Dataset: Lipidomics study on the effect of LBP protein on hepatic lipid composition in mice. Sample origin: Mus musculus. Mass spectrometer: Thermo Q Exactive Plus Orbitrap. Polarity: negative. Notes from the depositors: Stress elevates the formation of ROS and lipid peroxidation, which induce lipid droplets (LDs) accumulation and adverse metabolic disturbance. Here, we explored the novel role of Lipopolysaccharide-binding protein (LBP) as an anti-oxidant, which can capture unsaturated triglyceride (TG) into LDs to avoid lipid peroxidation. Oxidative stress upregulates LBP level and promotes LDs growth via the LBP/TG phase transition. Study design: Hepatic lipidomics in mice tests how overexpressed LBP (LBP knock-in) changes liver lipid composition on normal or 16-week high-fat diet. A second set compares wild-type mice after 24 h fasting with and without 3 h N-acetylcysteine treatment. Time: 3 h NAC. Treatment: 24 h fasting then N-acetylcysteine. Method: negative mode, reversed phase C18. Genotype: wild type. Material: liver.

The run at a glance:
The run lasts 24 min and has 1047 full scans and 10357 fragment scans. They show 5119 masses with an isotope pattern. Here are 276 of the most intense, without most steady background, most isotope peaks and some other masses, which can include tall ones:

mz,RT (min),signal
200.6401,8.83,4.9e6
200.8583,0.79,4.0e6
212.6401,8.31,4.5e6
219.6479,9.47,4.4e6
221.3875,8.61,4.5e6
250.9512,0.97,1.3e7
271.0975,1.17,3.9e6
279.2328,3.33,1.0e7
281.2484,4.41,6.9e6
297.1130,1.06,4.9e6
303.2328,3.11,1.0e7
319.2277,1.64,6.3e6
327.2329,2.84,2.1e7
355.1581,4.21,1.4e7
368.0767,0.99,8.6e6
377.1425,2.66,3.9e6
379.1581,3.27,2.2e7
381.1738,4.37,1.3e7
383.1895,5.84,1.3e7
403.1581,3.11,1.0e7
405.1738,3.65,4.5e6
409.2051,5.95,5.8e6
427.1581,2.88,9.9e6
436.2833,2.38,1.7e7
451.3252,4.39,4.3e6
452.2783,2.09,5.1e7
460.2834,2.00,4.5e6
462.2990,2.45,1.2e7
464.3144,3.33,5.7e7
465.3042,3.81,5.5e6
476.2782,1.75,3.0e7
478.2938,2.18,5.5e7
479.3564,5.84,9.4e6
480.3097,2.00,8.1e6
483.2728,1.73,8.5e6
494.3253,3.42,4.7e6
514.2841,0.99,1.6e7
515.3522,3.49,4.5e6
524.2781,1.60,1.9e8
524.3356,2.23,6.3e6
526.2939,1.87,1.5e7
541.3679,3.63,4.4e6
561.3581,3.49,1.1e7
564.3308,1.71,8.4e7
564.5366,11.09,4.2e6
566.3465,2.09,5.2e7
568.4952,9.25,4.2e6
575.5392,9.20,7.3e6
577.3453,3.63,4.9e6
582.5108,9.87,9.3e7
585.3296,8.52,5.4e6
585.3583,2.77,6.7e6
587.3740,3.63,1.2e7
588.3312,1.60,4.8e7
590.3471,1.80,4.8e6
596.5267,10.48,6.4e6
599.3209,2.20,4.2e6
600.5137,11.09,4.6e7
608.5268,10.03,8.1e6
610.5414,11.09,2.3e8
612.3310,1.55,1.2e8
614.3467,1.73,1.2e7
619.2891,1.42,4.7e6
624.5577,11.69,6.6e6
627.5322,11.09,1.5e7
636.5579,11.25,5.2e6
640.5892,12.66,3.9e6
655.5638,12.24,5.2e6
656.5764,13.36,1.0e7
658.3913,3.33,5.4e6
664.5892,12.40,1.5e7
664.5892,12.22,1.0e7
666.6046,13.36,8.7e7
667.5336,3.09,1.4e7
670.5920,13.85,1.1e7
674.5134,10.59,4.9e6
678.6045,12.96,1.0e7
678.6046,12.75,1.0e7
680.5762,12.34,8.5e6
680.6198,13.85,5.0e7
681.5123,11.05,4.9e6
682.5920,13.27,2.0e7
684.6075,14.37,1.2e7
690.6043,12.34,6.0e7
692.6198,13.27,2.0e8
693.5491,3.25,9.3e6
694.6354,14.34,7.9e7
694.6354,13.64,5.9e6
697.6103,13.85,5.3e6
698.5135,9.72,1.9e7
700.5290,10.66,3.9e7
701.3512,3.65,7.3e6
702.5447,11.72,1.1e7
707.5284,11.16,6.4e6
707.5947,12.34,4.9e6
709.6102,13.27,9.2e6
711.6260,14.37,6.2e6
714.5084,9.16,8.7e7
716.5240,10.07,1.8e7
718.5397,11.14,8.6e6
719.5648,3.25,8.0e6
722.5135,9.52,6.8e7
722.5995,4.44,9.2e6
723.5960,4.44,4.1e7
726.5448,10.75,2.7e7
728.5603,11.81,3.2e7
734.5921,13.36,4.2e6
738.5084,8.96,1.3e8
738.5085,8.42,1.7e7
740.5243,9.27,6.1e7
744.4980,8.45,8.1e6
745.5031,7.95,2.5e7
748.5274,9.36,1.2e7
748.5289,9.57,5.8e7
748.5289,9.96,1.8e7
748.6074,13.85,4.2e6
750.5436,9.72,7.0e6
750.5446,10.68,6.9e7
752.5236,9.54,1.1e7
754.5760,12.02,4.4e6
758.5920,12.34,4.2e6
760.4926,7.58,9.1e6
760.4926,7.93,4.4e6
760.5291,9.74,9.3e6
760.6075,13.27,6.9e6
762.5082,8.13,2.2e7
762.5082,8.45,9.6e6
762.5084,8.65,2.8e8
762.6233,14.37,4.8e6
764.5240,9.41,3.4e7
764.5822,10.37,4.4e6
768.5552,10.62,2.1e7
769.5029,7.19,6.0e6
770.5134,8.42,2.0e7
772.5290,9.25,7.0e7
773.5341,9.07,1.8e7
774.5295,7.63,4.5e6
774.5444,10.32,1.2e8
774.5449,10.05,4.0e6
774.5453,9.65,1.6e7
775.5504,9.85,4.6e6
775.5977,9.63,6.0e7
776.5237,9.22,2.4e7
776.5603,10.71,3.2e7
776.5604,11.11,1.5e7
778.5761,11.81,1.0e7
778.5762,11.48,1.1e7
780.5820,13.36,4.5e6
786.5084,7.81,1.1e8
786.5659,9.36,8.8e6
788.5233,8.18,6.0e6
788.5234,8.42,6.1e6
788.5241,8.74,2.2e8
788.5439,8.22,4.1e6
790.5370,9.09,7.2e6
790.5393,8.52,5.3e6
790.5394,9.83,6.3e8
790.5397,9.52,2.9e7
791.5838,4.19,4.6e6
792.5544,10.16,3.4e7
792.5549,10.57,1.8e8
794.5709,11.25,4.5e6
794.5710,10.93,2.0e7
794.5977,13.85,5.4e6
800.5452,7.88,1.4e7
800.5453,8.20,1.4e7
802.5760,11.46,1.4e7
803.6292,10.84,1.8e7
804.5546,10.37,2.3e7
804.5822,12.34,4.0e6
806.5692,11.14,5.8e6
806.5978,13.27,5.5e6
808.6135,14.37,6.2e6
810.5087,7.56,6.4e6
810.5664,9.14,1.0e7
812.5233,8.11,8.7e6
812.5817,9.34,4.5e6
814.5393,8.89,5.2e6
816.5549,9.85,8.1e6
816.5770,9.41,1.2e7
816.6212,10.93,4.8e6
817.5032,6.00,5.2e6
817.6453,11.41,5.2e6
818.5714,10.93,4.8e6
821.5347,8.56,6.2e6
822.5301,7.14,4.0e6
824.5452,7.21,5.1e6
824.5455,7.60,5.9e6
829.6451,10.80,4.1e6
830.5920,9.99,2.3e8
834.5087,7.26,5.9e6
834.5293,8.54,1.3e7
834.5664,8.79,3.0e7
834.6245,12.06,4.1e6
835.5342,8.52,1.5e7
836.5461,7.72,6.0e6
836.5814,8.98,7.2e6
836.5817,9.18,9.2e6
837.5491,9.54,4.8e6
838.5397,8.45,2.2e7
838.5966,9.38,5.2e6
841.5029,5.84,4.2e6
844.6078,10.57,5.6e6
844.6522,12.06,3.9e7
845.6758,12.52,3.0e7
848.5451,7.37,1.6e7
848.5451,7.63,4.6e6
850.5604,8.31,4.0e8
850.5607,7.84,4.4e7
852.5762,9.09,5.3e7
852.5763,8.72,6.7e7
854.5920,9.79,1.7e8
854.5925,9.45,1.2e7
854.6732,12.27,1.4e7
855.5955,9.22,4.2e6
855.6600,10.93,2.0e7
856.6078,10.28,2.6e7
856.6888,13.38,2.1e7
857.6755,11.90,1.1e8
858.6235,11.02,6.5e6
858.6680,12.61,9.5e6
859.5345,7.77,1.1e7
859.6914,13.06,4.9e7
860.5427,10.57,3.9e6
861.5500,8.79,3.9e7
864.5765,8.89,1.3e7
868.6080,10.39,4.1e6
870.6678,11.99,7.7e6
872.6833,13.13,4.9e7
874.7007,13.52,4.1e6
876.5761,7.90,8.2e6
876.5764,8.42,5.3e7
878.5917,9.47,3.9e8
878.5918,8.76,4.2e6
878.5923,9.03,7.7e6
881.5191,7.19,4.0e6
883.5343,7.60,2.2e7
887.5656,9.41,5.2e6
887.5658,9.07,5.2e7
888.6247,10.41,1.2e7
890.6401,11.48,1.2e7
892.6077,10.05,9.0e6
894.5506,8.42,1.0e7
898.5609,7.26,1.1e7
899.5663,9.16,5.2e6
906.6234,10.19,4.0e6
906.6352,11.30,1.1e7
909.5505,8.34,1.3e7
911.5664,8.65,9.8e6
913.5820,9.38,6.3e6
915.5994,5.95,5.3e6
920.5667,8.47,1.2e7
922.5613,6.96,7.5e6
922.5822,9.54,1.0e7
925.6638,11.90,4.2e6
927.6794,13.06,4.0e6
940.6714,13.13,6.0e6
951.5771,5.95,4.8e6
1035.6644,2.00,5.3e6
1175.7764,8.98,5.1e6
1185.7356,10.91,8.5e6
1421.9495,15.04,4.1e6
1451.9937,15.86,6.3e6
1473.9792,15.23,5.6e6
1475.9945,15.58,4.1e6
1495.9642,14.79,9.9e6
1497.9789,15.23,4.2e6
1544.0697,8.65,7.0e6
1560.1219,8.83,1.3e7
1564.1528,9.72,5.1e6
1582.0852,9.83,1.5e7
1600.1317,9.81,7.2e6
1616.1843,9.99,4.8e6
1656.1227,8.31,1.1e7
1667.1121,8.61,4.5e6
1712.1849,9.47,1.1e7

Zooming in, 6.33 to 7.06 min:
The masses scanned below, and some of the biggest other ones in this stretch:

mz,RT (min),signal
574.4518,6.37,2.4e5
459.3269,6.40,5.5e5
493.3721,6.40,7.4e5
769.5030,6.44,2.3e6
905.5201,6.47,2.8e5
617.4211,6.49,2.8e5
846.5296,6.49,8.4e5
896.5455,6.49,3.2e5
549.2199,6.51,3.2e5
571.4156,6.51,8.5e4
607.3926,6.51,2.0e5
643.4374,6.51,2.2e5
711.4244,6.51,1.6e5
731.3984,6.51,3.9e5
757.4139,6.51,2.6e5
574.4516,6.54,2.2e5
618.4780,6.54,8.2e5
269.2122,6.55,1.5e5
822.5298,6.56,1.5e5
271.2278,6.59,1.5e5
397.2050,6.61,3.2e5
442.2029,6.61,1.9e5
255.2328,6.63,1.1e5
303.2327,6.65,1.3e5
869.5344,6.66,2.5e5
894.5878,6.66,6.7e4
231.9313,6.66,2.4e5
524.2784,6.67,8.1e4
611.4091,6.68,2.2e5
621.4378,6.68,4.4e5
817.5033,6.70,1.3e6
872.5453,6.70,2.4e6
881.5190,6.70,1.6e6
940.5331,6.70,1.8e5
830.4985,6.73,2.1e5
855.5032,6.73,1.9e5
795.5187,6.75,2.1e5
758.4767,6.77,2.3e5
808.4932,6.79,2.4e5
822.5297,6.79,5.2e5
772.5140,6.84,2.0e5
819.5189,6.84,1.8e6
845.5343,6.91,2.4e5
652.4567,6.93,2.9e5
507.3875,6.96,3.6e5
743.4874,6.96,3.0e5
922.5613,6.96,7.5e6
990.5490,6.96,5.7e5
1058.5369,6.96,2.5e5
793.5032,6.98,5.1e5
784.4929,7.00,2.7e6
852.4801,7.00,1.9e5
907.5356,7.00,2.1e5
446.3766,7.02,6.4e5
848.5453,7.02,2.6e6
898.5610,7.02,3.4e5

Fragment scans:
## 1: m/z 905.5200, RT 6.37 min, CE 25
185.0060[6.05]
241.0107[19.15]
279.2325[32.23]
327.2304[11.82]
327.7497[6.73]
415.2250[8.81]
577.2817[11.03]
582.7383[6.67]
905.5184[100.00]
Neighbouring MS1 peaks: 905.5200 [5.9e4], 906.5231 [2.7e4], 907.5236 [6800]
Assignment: Likely formula C49H79O13P ([M-H]-, ion C49H78O13P-). Likely class: Glycerophospholipids.
Assigned peaks: 241.0107: C6H10O8P-; 279.2325: C18H31O2-; 327.2304: C15H36O5P-; 415.2250: C21H36O6P-; 905.5184: C49H78O13P- precursor

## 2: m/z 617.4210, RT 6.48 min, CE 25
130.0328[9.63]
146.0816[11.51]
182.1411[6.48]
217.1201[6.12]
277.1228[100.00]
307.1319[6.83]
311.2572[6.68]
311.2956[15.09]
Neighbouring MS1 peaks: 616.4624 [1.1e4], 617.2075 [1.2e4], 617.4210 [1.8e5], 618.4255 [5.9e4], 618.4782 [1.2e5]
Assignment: Ion formula probably C32H61N2O7S-.
Assigned peaks: 130.0328: C5H8NOS-; 146.0816: C6H12NO3-; 217.1201: C9H17N2O4-; 311.2956: C20H39O2-

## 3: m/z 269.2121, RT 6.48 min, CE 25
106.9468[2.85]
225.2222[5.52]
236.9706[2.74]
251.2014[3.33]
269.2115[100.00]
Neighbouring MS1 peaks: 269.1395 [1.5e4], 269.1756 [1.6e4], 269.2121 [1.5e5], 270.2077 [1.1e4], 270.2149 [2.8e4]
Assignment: The ion is C16H29O3-.
Assigned peaks: 225.2222: C15H29O-; 251.2014: C16H27O2-; 269.2115: C16H29O3- precursor

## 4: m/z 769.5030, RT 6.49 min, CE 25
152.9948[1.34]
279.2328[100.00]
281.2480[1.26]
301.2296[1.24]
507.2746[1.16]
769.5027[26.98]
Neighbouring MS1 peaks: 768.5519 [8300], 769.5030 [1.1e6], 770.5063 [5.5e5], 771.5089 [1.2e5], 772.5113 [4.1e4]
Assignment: [M-H]- of PG 18:2_18:2, C42H75O10P (rule-based lipid annotation).
Assigned peaks: 279.2328: C18H31O2-; 769.5027: C42H74O10P- precursor

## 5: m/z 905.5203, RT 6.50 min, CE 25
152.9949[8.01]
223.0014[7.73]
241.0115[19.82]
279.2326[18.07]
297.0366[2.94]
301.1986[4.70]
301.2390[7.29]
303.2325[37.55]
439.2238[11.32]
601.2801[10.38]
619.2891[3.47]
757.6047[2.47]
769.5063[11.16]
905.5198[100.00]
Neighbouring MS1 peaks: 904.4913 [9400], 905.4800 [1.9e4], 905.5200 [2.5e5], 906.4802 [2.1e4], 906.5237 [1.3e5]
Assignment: phosphatidylinositol; PI 20:4_20:4; C49H79O13P; [M-H]-.
Assigned peaks: 152.9949: C3H6O5P-; 223.0014: C6H8O7P-; 241.0115: C6H10O8P-; 279.2326: C18H31O2-; 301.2390: C17H33O4-; 303.2325: C20H31O2-; 439.2238: C23H36O6P-; 619.2891: C29H48O12P-; 905.5198: C49H78O13P- precursor

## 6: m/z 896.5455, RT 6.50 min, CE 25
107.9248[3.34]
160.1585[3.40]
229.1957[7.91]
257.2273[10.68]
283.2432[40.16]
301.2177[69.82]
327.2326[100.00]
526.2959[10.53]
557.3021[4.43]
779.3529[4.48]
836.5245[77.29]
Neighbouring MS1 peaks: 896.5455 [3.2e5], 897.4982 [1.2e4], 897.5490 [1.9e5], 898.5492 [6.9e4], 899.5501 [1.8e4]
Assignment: The fragments point to phosphatidylcholine: PC 20:5_22:6, C50H78NO8P, [M+HCOO]-.
Assigned peaks: 229.1957: C17H25-; 257.2273: C19H29-; 283.2432: C21H31-; 301.2177: C20H29O2-; 327.2326: C22H31O2-; 526.2959: C34H40NO4-; 557.3021: C32H46O6P-; 836.5245: C49H75NO8P-

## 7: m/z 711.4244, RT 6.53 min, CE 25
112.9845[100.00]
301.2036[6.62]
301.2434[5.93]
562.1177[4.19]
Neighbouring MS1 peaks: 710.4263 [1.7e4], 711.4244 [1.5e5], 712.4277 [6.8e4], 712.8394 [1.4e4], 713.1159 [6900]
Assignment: Ion formula probably C35H64N2NaO9S-. This ion alone may not settle the call.
Assigned peaks: 112.9845: C2H2NaO4-

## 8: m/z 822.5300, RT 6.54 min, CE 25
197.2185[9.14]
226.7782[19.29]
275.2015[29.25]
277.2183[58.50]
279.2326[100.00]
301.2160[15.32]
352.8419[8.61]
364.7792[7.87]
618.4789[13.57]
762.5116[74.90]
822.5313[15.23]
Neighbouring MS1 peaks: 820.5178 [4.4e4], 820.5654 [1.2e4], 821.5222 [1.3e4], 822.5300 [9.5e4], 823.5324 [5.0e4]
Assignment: PC 36:6, C44H76NO8P, [M+HCOO]-; phosphatidylcholine by its class-specific fragments.
Assigned peaks: 275.2015: C18H27O2-; 279.2326: C18H31O2-; 618.4789: C38H67O4P-•; 822.5313: C45H77NO10P- precursor

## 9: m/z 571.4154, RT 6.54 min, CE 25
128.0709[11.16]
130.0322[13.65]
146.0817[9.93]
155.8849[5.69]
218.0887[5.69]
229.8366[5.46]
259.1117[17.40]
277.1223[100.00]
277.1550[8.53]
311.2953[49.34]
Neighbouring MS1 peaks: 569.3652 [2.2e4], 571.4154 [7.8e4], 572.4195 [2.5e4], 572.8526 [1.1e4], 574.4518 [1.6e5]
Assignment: Comes out with scan 2, and together they fit one molecule, C31H60N2O5S, as [M+HCOO]- there and [M-H]- here. From this scan alone: Candidate ion formulas, none certain: C31H59N2O5S- 0.42. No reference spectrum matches.

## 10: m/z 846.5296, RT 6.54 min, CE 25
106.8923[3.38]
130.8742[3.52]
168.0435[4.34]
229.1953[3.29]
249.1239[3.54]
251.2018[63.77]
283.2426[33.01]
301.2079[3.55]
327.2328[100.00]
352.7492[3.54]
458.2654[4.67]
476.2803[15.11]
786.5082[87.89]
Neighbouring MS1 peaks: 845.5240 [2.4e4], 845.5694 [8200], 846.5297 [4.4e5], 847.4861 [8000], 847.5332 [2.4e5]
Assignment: Lipid: PC 16:2_22:6 (C46H76NO8P, [M+HCOO]-).
Assigned peaks: 168.0435: C4H11NO4P-; 251.2018: C16H27O2-; 283.2426: C21H31-; 327.2328: C22H31O2-; 476.2803: C30H38NO4-; 786.5082: C45H73NO8P-

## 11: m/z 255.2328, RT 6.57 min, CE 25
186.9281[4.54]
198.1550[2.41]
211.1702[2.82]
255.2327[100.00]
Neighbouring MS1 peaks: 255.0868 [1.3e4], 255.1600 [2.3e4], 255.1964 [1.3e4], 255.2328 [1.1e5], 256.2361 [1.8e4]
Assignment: Likely inorganic or metal-containing ion. This scan alone may not settle the call.

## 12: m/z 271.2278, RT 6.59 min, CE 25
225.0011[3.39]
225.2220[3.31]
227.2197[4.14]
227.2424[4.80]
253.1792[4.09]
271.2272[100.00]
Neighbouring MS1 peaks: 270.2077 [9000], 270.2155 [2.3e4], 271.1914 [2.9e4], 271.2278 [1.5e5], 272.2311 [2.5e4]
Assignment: Ion formula probably C16H31O3-.

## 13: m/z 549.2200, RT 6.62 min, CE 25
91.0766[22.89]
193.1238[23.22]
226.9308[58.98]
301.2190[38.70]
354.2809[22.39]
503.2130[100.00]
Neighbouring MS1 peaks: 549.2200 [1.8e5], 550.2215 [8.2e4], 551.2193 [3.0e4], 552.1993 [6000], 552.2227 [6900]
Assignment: Precursor loses CH2O2 to 503.2130. No formula scored well. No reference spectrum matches.

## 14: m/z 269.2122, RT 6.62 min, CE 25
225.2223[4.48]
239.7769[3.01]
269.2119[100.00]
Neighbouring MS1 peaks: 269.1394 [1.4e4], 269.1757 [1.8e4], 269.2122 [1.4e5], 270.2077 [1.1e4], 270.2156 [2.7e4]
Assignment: The ion is C16H29O3-. This scan alone may not settle the call.
Assigned peaks: 225.2223: C15H29O-; 269.2119: C16H29O3- precursor

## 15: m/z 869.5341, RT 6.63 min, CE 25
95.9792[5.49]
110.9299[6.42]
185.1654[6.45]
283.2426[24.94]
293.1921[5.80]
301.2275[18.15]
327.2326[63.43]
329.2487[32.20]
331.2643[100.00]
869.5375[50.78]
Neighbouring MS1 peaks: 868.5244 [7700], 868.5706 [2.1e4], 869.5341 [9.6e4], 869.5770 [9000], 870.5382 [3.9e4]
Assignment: The ion is C50H78O10P-. Likely class: Glycerophospholipids.
Assigned peaks: 283.2426: C21H31-; 327.2326: C22H31O2-; 329.2487: C22H33O2-; 331.2643: C22H35O2-; 869.5375: C50H78O10P- precursor

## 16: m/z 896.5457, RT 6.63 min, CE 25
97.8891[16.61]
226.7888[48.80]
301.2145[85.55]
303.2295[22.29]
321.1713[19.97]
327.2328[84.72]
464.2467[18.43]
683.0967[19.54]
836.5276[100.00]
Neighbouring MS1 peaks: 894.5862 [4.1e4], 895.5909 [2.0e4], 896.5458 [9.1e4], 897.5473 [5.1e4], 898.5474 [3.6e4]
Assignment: Ion formula probably C51H79NO10P-.

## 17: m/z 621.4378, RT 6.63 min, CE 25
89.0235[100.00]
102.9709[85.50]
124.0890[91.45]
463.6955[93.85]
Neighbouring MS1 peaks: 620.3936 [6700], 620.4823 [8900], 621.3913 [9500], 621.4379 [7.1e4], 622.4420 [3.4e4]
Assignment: Ion formula probably C36H61O8-. This scan alone may not settle the call.
Assigned peaks: 89.0235: C3H5O3-
Possible structures for C35H60O6 [M+HCOO]- (probability): Daucosterol, CCC(CCC(C)C1CCC2C3CC=C4CC(OC5OC(CO)C(O)C(O)C5O)CCC4(C)C3CCC12C)C(C)C: 35%; not listed: 65%

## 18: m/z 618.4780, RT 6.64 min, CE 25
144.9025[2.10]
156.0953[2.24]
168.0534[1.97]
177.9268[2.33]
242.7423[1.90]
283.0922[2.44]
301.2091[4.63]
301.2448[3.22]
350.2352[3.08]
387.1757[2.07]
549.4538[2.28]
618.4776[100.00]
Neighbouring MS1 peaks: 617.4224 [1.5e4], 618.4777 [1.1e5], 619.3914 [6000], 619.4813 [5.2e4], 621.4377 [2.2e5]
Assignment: Ion formula probably C34H68NO6S-. This scan alone may not settle the call.

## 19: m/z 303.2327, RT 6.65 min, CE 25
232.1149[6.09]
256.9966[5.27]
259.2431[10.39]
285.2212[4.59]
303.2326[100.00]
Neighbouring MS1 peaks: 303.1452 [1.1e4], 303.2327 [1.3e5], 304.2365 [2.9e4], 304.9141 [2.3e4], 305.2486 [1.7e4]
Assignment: Ion formula probably C20H31O2-. Likely class: Fatty Acyls. Possibly formed in the source.
Assigned peaks: 259.2431: C19H31-; 285.2212: C20H29O-; 303.2326: C20H31O2- precursor

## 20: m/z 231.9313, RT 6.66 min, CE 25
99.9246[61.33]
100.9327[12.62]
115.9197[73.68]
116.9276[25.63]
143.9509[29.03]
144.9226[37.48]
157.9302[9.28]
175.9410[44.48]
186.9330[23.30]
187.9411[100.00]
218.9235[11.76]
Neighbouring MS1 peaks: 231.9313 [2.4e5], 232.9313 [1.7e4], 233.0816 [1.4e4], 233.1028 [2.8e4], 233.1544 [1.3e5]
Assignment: Likely inorganic or metal-containing ion.

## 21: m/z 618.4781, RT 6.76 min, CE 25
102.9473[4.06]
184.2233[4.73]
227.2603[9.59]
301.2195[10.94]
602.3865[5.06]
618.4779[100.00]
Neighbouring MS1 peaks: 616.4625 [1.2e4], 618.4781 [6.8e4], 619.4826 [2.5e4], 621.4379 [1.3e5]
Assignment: Ion formula probably C34H68NO6S-. This scan alone may not settle the call.

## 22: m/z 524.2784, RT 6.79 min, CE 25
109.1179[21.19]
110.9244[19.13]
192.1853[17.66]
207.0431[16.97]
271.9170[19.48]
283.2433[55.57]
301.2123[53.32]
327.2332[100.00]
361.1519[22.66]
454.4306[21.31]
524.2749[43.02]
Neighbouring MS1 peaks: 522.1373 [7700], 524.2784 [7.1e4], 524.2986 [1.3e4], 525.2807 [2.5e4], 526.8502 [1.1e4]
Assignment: Tentatively the lipid LPE 22:6 (C27H44NO7P, [M-H]-).

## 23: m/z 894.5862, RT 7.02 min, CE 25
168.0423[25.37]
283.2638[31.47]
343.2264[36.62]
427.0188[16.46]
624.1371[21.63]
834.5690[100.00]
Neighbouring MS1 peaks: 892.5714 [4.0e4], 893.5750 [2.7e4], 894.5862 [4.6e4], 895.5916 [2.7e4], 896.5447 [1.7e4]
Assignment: Ion formula probably C49H85NO11P-.

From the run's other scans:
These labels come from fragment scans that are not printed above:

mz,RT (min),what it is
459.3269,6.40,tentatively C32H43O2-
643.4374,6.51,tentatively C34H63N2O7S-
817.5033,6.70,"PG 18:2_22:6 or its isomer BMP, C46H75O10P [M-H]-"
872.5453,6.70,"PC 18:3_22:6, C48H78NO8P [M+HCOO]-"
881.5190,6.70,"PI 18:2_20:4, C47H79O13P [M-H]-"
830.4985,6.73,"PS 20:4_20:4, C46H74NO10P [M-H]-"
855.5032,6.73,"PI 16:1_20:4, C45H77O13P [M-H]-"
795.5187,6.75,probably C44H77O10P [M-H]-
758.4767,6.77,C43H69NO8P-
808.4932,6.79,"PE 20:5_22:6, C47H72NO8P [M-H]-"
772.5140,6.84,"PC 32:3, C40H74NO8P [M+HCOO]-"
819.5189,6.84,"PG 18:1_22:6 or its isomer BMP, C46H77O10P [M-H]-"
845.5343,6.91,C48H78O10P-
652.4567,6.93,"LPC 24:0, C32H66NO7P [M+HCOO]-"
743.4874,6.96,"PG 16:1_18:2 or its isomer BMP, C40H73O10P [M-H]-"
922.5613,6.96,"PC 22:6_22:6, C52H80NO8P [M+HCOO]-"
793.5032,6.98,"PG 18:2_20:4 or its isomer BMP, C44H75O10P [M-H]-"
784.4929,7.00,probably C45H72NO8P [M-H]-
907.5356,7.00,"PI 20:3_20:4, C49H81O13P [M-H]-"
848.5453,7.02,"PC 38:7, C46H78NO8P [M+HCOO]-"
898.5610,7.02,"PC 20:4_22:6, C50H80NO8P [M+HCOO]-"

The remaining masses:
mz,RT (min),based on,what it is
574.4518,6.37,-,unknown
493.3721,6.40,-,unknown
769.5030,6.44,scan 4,"PG 18:2_18:2 or its isomer BMP, C42H75O10P [M-H]-"
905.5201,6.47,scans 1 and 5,"PI 20:4_20:4, C49H79O13P [M-H]-"
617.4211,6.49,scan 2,"tentatively C32H61N2O7S-, which with 571.4156 and 607.3926 fits [M+HCOO]- of C31H60N2O5S"
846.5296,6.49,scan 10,"PC 16:2_22:6, C46H76NO8P [M+HCOO]-"
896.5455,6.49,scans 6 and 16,"PC 20:5_22:6, C50H78NO8P [M+HCOO]-"
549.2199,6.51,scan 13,unknown
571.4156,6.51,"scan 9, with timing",probably [M-H]- of the molecule that gives 617.4211 (tentatively C31H60N2O5S)
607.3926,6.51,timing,probably [M+Cl]- of the molecule that gives 617.4211 (tentatively C31H60N2O5S)
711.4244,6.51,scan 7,tentatively C35H64N2NaO9S-
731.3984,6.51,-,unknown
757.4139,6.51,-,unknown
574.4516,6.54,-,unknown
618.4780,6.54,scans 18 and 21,tentatively C34H68NO6S-
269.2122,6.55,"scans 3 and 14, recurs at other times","C16H29O3- (perhaps background, or a peak's tail)"
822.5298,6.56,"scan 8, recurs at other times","PC 36:6, C44H76NO8P [M+HCOO]- (perhaps background, or a peak's tail)"
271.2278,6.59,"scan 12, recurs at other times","tentatively C16H31O3- (perhaps background, or a peak's tail)"
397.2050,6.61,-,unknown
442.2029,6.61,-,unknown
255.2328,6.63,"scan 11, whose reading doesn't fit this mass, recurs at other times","unknown (perhaps background, or a peak's tail)"
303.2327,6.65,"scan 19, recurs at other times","tentatively C20H31O2- (perhaps background, or a peak's tail)"
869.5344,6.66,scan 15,C50H78O10P-
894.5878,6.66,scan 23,tentatively C49H85NO11P-
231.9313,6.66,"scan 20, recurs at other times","probably an inorganic or metal-containing ion (perhaps background, or a peak's tail)"
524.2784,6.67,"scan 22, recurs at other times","tentatively LPE 22:6, C27H44NO7P [M-H]- (perhaps background, or a peak's tail)"
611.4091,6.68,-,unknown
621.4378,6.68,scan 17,tentatively C36H61O8-
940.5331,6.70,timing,probably [M+HCOO+HCOONa]- of the molecule that gives 872.5453 (PC 18:3_22:6)
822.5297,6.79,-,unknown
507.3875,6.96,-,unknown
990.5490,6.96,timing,probably [M+HCOO+HCOONa]- of the molecule that gives 922.5613 (PC 22:6_22:6)
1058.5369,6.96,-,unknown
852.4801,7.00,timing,probably [M-H+HCOONa]- of the molecule that gives 784.4929 (C45H72NO8P)
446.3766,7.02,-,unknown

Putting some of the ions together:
- At 6.49 min, 3 masses probably come from one molecule, C31H60N2O5S: 617.4211 [M+HCOO]-, 571.4156 [M-H]- and 607.3926 [M+Cl]-.
- At 6.70 min, 2 masses probably come from one molecule, PC 18:3_22:6 (C48H78NO8P): 872.5453 [M+HCOO]- and 940.5331 [M+HCOO+HCOONa]-.
- At 6.96 min, 2 masses probably come from one molecule, PC 22:6_22:6 (C52H80NO8P): 922.5613 [M+HCOO]- and 990.5490 [M+HCOO+HCOONa]-.
- At 7.00 min, 2 masses probably come from one molecule, C45H72NO8P: 784.4929 [M-H]- and 852.4801 [M-H+HCOONa]-.